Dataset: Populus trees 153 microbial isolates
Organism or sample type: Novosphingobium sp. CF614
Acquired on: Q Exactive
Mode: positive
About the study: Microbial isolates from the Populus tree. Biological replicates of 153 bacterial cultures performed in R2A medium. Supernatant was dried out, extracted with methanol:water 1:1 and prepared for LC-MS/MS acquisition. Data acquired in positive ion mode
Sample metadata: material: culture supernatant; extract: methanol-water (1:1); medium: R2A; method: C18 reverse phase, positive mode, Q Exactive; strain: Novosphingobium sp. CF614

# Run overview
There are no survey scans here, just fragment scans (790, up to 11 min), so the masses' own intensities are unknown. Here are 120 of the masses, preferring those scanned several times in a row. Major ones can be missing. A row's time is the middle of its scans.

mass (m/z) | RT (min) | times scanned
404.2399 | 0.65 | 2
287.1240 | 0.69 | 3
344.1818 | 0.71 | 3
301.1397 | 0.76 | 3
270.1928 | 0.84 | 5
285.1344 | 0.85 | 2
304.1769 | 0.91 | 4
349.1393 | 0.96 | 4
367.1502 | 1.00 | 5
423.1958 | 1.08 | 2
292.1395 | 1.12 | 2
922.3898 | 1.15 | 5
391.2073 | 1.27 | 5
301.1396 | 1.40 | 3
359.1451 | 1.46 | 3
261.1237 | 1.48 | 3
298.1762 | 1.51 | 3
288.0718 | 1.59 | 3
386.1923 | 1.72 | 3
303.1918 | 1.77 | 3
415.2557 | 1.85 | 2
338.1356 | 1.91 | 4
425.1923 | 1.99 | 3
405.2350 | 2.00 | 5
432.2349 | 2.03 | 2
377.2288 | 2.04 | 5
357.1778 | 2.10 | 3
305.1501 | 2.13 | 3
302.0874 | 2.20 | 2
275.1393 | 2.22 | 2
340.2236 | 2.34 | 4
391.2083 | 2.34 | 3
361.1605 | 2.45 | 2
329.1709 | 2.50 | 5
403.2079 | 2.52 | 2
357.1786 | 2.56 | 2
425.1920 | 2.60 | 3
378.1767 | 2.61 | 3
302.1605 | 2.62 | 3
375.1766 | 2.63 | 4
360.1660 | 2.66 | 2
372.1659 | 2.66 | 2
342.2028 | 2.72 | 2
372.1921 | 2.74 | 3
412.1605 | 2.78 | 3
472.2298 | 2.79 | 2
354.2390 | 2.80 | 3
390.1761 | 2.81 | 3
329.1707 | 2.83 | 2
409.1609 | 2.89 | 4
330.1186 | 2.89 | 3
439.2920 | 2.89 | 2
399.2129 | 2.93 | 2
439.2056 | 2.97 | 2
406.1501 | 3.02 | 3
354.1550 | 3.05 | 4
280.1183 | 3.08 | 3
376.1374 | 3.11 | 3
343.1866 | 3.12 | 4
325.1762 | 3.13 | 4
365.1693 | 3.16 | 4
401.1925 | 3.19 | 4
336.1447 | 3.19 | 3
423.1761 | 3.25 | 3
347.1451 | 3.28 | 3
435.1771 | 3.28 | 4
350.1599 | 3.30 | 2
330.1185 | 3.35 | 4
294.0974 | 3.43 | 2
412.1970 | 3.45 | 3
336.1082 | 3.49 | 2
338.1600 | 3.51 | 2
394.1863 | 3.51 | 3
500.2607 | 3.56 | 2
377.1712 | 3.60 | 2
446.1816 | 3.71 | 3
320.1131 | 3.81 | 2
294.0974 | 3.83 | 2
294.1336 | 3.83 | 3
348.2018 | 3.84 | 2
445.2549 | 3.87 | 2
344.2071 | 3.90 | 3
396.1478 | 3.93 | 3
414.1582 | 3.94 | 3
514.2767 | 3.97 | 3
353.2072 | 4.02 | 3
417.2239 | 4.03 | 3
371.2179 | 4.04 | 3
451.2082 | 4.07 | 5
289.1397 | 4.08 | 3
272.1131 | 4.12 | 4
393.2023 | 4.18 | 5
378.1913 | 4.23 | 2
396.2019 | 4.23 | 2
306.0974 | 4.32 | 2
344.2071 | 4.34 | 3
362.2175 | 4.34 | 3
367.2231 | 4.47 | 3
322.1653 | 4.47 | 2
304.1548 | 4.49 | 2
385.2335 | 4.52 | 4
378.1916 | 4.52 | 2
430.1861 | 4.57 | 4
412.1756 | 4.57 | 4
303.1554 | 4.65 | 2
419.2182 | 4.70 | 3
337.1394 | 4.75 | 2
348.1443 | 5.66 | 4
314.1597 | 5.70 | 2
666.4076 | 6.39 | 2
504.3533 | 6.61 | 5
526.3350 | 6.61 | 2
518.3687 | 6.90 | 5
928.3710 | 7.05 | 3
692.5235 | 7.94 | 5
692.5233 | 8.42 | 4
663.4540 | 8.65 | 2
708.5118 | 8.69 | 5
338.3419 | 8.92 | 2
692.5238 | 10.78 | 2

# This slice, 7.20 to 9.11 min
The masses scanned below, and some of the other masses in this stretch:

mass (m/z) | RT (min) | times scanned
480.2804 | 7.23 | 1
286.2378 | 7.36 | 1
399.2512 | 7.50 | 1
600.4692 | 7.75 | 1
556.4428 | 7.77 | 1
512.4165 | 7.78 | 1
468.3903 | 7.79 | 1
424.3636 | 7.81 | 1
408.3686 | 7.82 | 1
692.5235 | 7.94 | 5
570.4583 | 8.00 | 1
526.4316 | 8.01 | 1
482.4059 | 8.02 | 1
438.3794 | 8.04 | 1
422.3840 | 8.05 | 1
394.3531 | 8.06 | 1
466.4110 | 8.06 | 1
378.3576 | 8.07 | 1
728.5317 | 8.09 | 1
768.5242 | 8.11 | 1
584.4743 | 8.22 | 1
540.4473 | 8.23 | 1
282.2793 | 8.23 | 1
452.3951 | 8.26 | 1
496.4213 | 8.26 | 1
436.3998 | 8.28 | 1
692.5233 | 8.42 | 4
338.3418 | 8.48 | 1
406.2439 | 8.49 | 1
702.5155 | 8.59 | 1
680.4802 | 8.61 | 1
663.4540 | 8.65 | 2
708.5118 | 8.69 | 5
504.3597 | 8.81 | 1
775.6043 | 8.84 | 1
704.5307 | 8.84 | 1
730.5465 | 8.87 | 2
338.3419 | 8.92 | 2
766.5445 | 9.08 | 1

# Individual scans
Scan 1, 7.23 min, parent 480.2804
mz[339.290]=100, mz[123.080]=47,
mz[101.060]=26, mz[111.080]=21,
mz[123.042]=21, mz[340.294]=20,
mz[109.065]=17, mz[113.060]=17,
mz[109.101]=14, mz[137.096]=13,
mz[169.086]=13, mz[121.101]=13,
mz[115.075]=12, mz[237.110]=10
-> By mass alone: 137.096 C9H13O+, 123.080 C8H11O+, 121.101 C9H13+, 115.075 C6H11O2+, 113.060 C6H9O2+, 111.080 C7H11O+, 109.101 C8H13+, 109.065 C7H9O+, 101.060 C5H9O2+. Formula: undetermined. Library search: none.

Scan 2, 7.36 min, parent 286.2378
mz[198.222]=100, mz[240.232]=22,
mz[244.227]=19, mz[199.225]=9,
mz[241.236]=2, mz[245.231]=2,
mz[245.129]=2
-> Tentatively 2-acetamidotetradecanoic acid, CCCCCCCCCCCCC(NC(C)=O)C(=O)O or a related isomer (C16H31NO3, [M+H]+). (p = 0.55). Likely class: Carboxylic acids and derivatives.
Assigned peaks:
  244.227 = C14H30NO2+ (loss of C2H2O)
  240.232 = C15H30NO+ (loss of CH2O2)
  198.222 = C13H28N+ (loss of C3H4O3)

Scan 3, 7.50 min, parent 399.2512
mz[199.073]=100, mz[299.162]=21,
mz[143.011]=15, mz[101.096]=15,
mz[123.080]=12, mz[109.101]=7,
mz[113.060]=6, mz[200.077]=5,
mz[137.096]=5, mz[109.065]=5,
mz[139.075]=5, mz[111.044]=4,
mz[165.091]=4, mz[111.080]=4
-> C18H39O7P, seen as [M+H]+; assigned to Tri(butoxyethyl)phosphate, CCCCOCCOP(=O)(OCCOCCCC)OCCOCCCC. (p = 0.90). Likely class: Organic phosphoric acids and derivatives.
Assigned peaks:
  299.162 = C12H28O6P+ (piece *OP(=O)(OCCOCCCC)OCCOCCCC)
  199.073 = C6H16O5P+
  165.091 = C10H13O2+
  143.011 = C2H8O5P+
  139.075 = C8H11O2+
  137.096 = C9H13O+
  123.080 = C8H11O+
  113.060 = C6H9O2+
  111.080 = C7H11O+
  111.044 = C6H7O2+
  109.101 = C8H13+
  109.065 = C7H9O+
  101.096 = C6H13O+ (piece *CCOCCCC)
Chance of each structure for C18H39O7P [M+H]+:
  Tri(butoxyethyl)phosphate, CCCCOCCOP(=O)(OCCOCCCC)OCCOCCCC 90%
  not listed 10%

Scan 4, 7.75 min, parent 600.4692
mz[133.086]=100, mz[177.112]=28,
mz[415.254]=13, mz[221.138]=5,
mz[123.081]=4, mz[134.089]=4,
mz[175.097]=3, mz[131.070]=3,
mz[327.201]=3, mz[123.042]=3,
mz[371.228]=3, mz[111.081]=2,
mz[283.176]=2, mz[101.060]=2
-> [M+NH4]+ of C30H62O10; probably Polidocanol, CCCCCCCCCCCCOCCOCCOCCOCCOCCOCCOCCOCCOCCO or a near isomer. (p = 0.76). Likely class: Organooxygen compounds.
Assigned peaks:
  415.254 = C18H39O10+
  221.138 = C10H21O5+
  177.112 = C8H17O4+
  133.086 = C6H13O3+
  123.081 = C8H11O+

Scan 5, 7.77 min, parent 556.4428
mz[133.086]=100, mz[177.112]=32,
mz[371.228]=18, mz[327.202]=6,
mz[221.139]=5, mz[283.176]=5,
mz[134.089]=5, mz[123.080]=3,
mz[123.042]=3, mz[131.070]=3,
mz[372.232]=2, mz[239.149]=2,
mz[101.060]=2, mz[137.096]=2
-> Tentatively Octaethylene glycol monododecyl ether, CCCCCCCCCCCCOCCOCCOCCOCCOCCOCCOCCOCCO or a related isomer (C28H58O9, [M+NH4]+). (p = 0.68). Likely class: Organooxygen compounds.
Assigned peaks:
  371.228 = C16H35O9+
  327.202 = C14H31O8+
  283.176 = C12H27O7+
  221.139 = C10H21O5+
  177.112 = C8H17O4+
  133.086 = C6H13O3+

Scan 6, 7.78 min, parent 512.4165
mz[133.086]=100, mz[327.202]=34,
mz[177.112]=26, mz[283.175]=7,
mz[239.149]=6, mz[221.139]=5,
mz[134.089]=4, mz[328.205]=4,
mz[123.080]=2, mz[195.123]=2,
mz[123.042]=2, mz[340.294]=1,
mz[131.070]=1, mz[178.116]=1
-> Ion C26H58NO8+, likely [M+NH4]+ of C26H54O8; structure open. (p = 0.96). Likely class: Organooxygen compounds.
Assigned peaks:
  327.202 = C14H31O8+
  283.175 = C12H27O7+
  239.149 = C10H23O6+
  221.139 = C10H21O5+
  177.112 = C8H17O4+
  133.086 = C6H13O3+
Chance of each structure for C26H54O8 [M+NH4]+:
  Dodecylheptaglycol, CCCCCCCCCCCCOCCOCCOCCOCCOCCOCCOCCO 38%
  CCCCCCCCCCC(C)OCCOCCOCCOCCOCCOCCOCCO (in silico) 4%
  CCCCCCCC(CCCC)OCCOCCOCCOCCOCCOCCOCCO 4%
  not listed 54%

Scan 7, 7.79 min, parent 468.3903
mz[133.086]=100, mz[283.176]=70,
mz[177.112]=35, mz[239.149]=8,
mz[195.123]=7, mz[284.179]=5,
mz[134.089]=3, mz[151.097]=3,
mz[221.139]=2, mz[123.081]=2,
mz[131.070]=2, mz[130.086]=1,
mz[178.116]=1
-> Ion C24H54NO7+, likely [M+NH4]+ of C24H50O7; structure open. (p = 0.96). Likely class: Organooxygen compounds.
Assigned peaks:
  283.176 = C12H27O7+
  239.149 = C10H23O6+
  195.123 = C8H19O5+

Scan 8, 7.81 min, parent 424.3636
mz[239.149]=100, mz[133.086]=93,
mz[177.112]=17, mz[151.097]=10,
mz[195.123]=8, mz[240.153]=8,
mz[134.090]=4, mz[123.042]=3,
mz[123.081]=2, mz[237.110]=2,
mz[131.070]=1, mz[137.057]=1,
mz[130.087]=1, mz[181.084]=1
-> [M+NH4]+ of C22H46O6; probably Laureth-5, CCCCCCCCCCCCOCCOCCOCCOCCOCCO or a near isomer. (p = 0.79). Likely class: Organooxygen compounds.
Assigned peaks:
  239.149 = C10H23O6+
  195.123 = C8H19O5+
  151.097 = C6H15O4+
Chance of each structure for C22H46O6 [M+NH4]+:
  Laureth-5, CCCCCCCCCCCCOCCOCCOCCOCCOCCO 44%
  CCCCCCCCCCC(C)OCCOCCOCCOCCOCCO 17%
  CCCCCCCCCC(CC)OCCOCCOCCOCCOCCO 4%
  CCCCCCCC(CCCC)OCCOCCOCCOCCOCCO 3%
  not listed 32%

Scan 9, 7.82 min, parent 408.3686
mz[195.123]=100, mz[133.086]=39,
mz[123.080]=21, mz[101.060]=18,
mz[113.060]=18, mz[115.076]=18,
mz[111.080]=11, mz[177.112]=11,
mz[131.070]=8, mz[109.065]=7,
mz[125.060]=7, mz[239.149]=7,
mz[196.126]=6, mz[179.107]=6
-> Tentatively 2-[2-[2-(2-tetradecoxyethoxy)ethoxy]ethoxy]ethanol, CCCCCCCCCCCCCCOCCOCCOCCOCCO or a related isomer (C22H46O5, [M+NH4]+). (p = 0.67).
Assigned peaks:
  195.123 = C8H19O5+
  131.070 = C6H11O3+
  125.060 = C7H9O2+
  123.080 = C8H11O+
  115.076 = C6H11O2+
  113.060 = C6H9O2+
  111.080 = C7H11O+
  109.065 = C7H9O+
  101.060 = C5H9O2+

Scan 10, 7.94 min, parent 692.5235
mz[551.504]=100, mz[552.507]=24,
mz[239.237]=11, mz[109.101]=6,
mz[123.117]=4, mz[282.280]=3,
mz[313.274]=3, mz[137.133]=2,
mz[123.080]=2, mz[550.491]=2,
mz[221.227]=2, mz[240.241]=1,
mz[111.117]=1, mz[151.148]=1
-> Lipid: PE 32:0 (C37H74NO8P, [M+H]+).
Assigned peaks:
  551.504 = C35H67O4+
  239.237 = C16H31O+
  109.101 = C8H13+

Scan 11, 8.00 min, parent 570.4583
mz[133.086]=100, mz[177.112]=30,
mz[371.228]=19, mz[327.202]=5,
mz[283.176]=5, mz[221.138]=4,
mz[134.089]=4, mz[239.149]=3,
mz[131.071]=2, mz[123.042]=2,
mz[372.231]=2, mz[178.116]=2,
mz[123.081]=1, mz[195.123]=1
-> Ion C29H64NO9+, likely [M+NH4]+ of C29H60O9; structure open. (p = 0.92). Likely class: Organooxygen compounds.
Assigned peaks:
  371.228 = C16H35O9+
  327.202 = C14H31O8+
  283.176 = C12H27O7+
  221.138 = C10H21O5+
  177.112 = C8H17O4+
  133.086 = C6H13O3+
Chance of each structure for C29H60O9 [M+NH4]+:
  CCCCCCCCCCCC(C)OCCOCCOCCOCCOCCOCCOCCOCCO 27%
  CCCCCCCCCCCCCOCCOCCOCCOCCOCCOCCOCCOCCO 18%
  not listed 55%

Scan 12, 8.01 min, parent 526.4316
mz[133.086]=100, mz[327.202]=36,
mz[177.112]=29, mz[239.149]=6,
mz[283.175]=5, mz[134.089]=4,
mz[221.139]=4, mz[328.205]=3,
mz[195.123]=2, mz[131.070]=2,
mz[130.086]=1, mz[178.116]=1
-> Ion C27H60NO8+, likely [M+NH4]+ of C27H56O8; structure open. (p = 0.98). Likely class: Organooxygen compounds.
Assigned peaks:
  327.202 = C14H31O8+
  283.175 = C12H27O7+
  239.149 = C10H23O6+
Chance of each structure for C27H56O8 [M+NH4]+:
  CCCCCCCCCCCCCOCCOCCOCCOCCOCCOCCOCCO 17%
  CCCCCCCCCCCC(C)OCCOCCOCCOCCOCCOCCOCCO (in silico) 9%
  not listed 74%

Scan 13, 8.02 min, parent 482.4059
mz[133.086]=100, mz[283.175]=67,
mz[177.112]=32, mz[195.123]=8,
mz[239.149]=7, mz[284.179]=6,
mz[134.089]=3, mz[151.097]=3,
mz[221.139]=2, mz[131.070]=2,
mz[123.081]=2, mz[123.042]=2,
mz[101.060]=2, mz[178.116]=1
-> Ion C25H56NO7+, likely [M+NH4]+ of C25H52O7; structure open. (p = 0.90). Likely class: Organooxygen compounds.
Assigned peaks:
  283.175 = C12H27O7+
  239.149 = C10H23O6+
  195.123 = C8H19O5+
Chance of each structure for C25H52O7 [M+NH4]+:
  CCCCCCCCCCCCCOCCOCCOCCOCCOCCOCCO 24%
  CCCCCCCCCCCC(C)OCCOCCOCCOCCOCCOCCO (in silico) 8%
  not listed 68%

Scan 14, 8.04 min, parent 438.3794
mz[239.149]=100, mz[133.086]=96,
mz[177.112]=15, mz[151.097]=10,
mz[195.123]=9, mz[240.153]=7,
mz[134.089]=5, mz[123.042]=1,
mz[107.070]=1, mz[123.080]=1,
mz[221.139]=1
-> Ion C23H52NO6+, likely [M+NH4]+ of C23H48O6; structure open. (p = 0.92). Likely class: Organooxygen compounds.
Assigned peaks:
  239.149 = C10H23O6+
  195.123 = C8H19O5+
  151.097 = C6H15O4+
Chance of each structure for C23H48O6 [M+NH4]+:
  2-[2-[2-[2-(2-tridecoxyethoxy)ethoxy]ethoxy]ethoxy]ethanol, CCCCCCCCCCCCCOCCOCCOCCOCCOCCO 13%
  CCCCCCCCCCCC(C)OCCOCCOCCOCCOCCO (in silico) 12%
  not listed 75%

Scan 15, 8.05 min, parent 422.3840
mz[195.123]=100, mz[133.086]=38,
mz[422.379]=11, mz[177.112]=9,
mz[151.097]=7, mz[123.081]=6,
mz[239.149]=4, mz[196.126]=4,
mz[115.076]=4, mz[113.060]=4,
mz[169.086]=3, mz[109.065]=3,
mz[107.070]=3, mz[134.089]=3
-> Ion C23H52NO5+, likely [M+NH4]+ of C23H48O5; structure open. (p = 0.84). Likely class: Organooxygen compounds.
Assigned peaks:
  195.123 = C8H19O5+
  151.097 = C6H15O4+
  123.081 = C8H11O+
  115.076 = C6H11O2+
Chance of each structure for C23H48O5 [M+NH4]+:
  2-[2-[2-(2-pentadecoxyethoxy)ethoxy]ethoxy]ethanol, CCCCCCCCCCCCCCCOCCOCCOCCOCCO 48%
  not listed 52%

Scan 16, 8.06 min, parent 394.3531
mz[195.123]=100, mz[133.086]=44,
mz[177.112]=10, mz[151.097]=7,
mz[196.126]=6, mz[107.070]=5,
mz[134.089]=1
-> Ion C21H48NO5+, likely [M+NH4]+ of C21H44O5; structure open. (p = 0.97). Likely class: Organooxygen compounds.
Assigned peaks:
  195.123 = C8H19O5+
  151.097 = C6H15O4+
  107.070 = C4H11O3+
Chance of each structure for C21H44O5 [M+NH4]+:
  2-[2-[2-(2-tridecoxyethoxy)ethoxy]ethoxy]ethanol, CCCCCCCCCCCCCOCCOCCOCCOCCO 43%
  2-[2-[2-(2-tridecan-7-yloxyethoxy)ethoxy]ethoxy]ethanol, CCCCCCC(CCCCCC)OCCOCCOCCOCCO 3%
  CCCCCCCCCCCC(C)OCCOCCOCCOCCO (in silico) 3%
  not listed 51%

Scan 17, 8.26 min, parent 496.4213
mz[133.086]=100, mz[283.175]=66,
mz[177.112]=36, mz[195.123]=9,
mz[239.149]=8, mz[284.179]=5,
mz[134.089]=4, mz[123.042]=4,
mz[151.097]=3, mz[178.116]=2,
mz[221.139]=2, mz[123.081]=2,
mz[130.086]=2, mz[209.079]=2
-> Ion C26H58NO7+, likely [M+NH4]+ of C26H54O7; structure open. (p = 0.95). Likely class: Organooxygen compounds.
Assigned peaks:
  283.175 = C12H27O7+
  239.149 = C10H23O6+
  195.123 = C8H19O5+
Chance of each structure for C26H54O7 [M+NH4]+:
  3,6,9,12,15,18-Hexaoxadotriacontan-1-ol, CCCCCCCCCCCCCCOCCOCCOCCOCCOCCOCCO 43%
  CCCCCCCCCCCCC(C)OCCOCCOCCOCCOCCOCCO (in silico) 7%
  not listed 50%

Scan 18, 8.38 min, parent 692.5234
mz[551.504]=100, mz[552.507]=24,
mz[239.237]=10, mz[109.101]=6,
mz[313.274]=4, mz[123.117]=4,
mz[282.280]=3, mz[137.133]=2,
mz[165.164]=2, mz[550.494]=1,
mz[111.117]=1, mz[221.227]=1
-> Fragments are those of a phosphatidylethanolamine. Mass fits PE 32:0, C37H74NO8P, as [M+H]+.
Assigned peaks:
  551.504 = C35H67O4+
  313.274 = C19H37O3+
  239.237 = C16H31O+
  109.101 = C8H13+

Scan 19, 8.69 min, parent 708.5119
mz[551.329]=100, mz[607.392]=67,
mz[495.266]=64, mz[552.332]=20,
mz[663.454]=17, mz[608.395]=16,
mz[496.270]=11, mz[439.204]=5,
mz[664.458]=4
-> Precursor loses C2H7N to 663.454. Tentative formulas, best first: C44H71NO4P+, score 0.14. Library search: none.

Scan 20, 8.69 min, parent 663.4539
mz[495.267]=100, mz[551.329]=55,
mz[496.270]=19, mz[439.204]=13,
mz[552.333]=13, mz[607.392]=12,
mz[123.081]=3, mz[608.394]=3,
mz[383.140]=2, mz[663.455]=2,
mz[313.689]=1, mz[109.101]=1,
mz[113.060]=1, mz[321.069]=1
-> [M+H]+ of C42H63O4P, probably Tris(2,4-di-tert-butylphenyl)phosphate, CC(C)(C)c1ccc(OP(=O)(Oc2ccc(C(C)(C)C)cc2C(C)(C)C)Oc2ccc(C(C)(C)C)cc2C(C)(C)C)c(C(C)(C)C)c1. (p = 0.83). Likely class: Organic phosphoric acids and derivatives.
Assigned peaks:
  663.455 = precursor
  607.392 = C38H56O4P+ (loss of C4H8)
  551.329 = C34H48O4P+
  495.267 = C30H40O4P+
  439.204 = C26H32O4P+
Chance of each structure for C42H63O4P [M+H]+:
  Tris(2,4-di-tert-butylphenyl)phosphate, CC(C)(C)c1ccc(OP(=O)(Oc2ccc(C(C)(C)C)cc2C(C)(C)C)Oc2ccc(C(C)(C)C)cc2C(C)(C)C)c(C(C)(C)C)c1 83%
  not listed 17%

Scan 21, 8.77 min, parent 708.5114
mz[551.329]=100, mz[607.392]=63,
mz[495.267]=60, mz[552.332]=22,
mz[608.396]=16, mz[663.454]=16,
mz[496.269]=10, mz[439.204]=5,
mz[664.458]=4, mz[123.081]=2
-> Precursor loses C2H7N to 663.454. Tentative formulas, best first: C44H71NO4P+, score 0.14. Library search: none.

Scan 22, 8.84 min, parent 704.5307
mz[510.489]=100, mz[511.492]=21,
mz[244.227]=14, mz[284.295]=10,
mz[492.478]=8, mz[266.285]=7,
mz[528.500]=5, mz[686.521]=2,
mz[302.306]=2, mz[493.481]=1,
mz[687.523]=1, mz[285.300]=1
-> [M+H]+ of C38H73NO10; probably Alpha-Galactouronosylceramide II, CCCCCCCCCCCCCCCC(O)C(COC1OC(C(=O)O)C(O)C(O)C1O)NC(=O)C(O)CCCCCCCCCCCC or a near isomer. (p = 0.74). Likely class: Sphingolipids.
Assigned peaks:
  528.500 = C32H66NO4+
  510.489 = C32H64NO3+
  492.478 = C32H62NO2+
  284.295 = C18H38NO+
  266.285 = C18H36N+
  244.227 = C14H30NO2+

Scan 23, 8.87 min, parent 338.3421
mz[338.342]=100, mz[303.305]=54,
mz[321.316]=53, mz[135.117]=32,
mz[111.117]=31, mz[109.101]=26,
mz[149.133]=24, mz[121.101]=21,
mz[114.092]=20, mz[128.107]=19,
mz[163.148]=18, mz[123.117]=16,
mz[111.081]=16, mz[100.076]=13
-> FA 22:1 amide, C22H43NO, [M+H]+ (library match). Belongs to fatty acid amide.
Assigned peaks:
  338.342 = precursor
  321.316 = C22H41O+ (loss of NH3)
  303.305 = C22H39+ (loss of H2O + NH3)
  163.148 = C12H19+
  149.133 = C11H17+
  135.117 = C10H15+
  128.107 = C7H14NO+
  123.117 = C9H15+
  121.101 = C9H13+
  114.092 = C6H12NO+
  111.117 = C8H15+
  109.101 = C8H13+

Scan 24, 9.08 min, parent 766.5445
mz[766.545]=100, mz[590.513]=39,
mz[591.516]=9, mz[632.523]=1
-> Ion C41H77NNaO10+, likely [M+Na]+ of C41H77NO10; structure open. (p = 0.87). Likely class: Sphingolipids. Another ion of the same compound would help confirm this.
Assigned peaks:
  766.545 = precursor
  590.513 = C35H69NNaO4+

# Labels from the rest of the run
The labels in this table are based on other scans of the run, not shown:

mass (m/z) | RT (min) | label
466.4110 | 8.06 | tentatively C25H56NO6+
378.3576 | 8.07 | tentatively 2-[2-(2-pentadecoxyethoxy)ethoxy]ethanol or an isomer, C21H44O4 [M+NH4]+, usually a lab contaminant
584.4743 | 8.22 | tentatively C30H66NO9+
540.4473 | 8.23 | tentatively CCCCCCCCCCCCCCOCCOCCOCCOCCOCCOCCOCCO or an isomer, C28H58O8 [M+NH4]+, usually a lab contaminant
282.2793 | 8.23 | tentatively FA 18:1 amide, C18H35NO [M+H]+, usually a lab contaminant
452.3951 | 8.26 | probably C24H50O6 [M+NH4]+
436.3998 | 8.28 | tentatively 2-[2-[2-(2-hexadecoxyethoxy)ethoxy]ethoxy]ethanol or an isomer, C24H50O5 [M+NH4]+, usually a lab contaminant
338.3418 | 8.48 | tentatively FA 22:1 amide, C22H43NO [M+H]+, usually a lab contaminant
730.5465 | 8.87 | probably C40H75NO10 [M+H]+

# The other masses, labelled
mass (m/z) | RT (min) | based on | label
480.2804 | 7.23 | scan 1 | no label
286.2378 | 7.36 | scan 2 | tentatively 2-acetamidotetradecanoic acid or an isomer, C16H31NO3 [M+H]+
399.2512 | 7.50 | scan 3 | Tri(butoxyethyl)phosphate, C18H39O7P [M+H]+, usually a lab contaminant
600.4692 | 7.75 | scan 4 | likely Polidocanol or an isomer, C30H62O10 [M+NH4]+, usually a lab contaminant
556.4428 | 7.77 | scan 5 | tentatively Octaethylene glycol monododecyl ether or an isomer, C28H58O9 [M+NH4]+, usually a lab contaminant
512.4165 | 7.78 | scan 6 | probably C26H54O8 [M+NH4]+, in a PEG-type series, so probably a contaminant
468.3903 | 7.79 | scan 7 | probably C24H50O7 [M+NH4]+, in a PEG-type series, so probably a contaminant
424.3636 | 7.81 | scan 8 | likely Laureth-5 or an isomer, C22H46O6 [M+NH4]+, usually a lab contaminant
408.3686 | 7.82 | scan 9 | tentatively 2-[2-[2-(2-tetradecoxyethoxy)ethoxy]ethoxy]ethanol or an isomer, C22H46O5 [M+NH4]+, usually a lab contaminant
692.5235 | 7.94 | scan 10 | PE 32:0, C37H74NO8P [M+H]+
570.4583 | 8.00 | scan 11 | probably C29H60O9 [M+NH4]+, in a PEG-type series, so probably a contaminant
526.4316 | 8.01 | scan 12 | probably C27H56O8 [M+NH4]+, in a PEG-type series, so probably a contaminant
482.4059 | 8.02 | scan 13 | probably C25H52O7 [M+NH4]+, in a PEG-type series, so probably a contaminant
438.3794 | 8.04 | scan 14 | probably C23H48O6 [M+NH4]+, in a PEG-type series, so probably a contaminant
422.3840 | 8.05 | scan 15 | probably C23H48O5 [M+NH4]+
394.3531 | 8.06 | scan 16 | probably C21H44O5 [M+NH4]+, in a PEG-type series, so probably a contaminant
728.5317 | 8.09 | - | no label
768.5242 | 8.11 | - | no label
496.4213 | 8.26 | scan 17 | probably C26H54O7 [M+NH4]+
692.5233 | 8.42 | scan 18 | PE 32:0, C37H74NO8P [M+H]+
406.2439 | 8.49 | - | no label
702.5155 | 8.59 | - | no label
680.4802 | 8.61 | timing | probably [M+NH4]+ of the molecule that gives 663.4540 (likely Tris(2,4-di-tert-butylphenyl)phosphate), usually a lab contaminant
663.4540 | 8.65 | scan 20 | likely Tris(2,4-di-tert-butylphenyl)phosphate, C42H63O4P [M+H]+, usually a lab contaminant
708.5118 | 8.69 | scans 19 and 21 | no label
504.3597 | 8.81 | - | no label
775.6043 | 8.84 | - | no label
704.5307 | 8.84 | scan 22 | likely Alpha-Galactouronosylceramide II or an isomer, C38H73NO10 [M+H]+
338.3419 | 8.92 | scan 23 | putatively FA 22:1 amide, C22H43NO [M+H]+, usually a lab contaminant
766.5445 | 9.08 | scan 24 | probably C41H77NO10 [M+Na]+

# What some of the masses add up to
- At 8.65 min, 2 masses probably come from one molecule, likely Tris(2,4-di-tert-butylphenyl)phosphate (C42H63O4P), usually a lab contaminant: 663.4540 [M+H]+ and 680.4802 [M+NH4]+.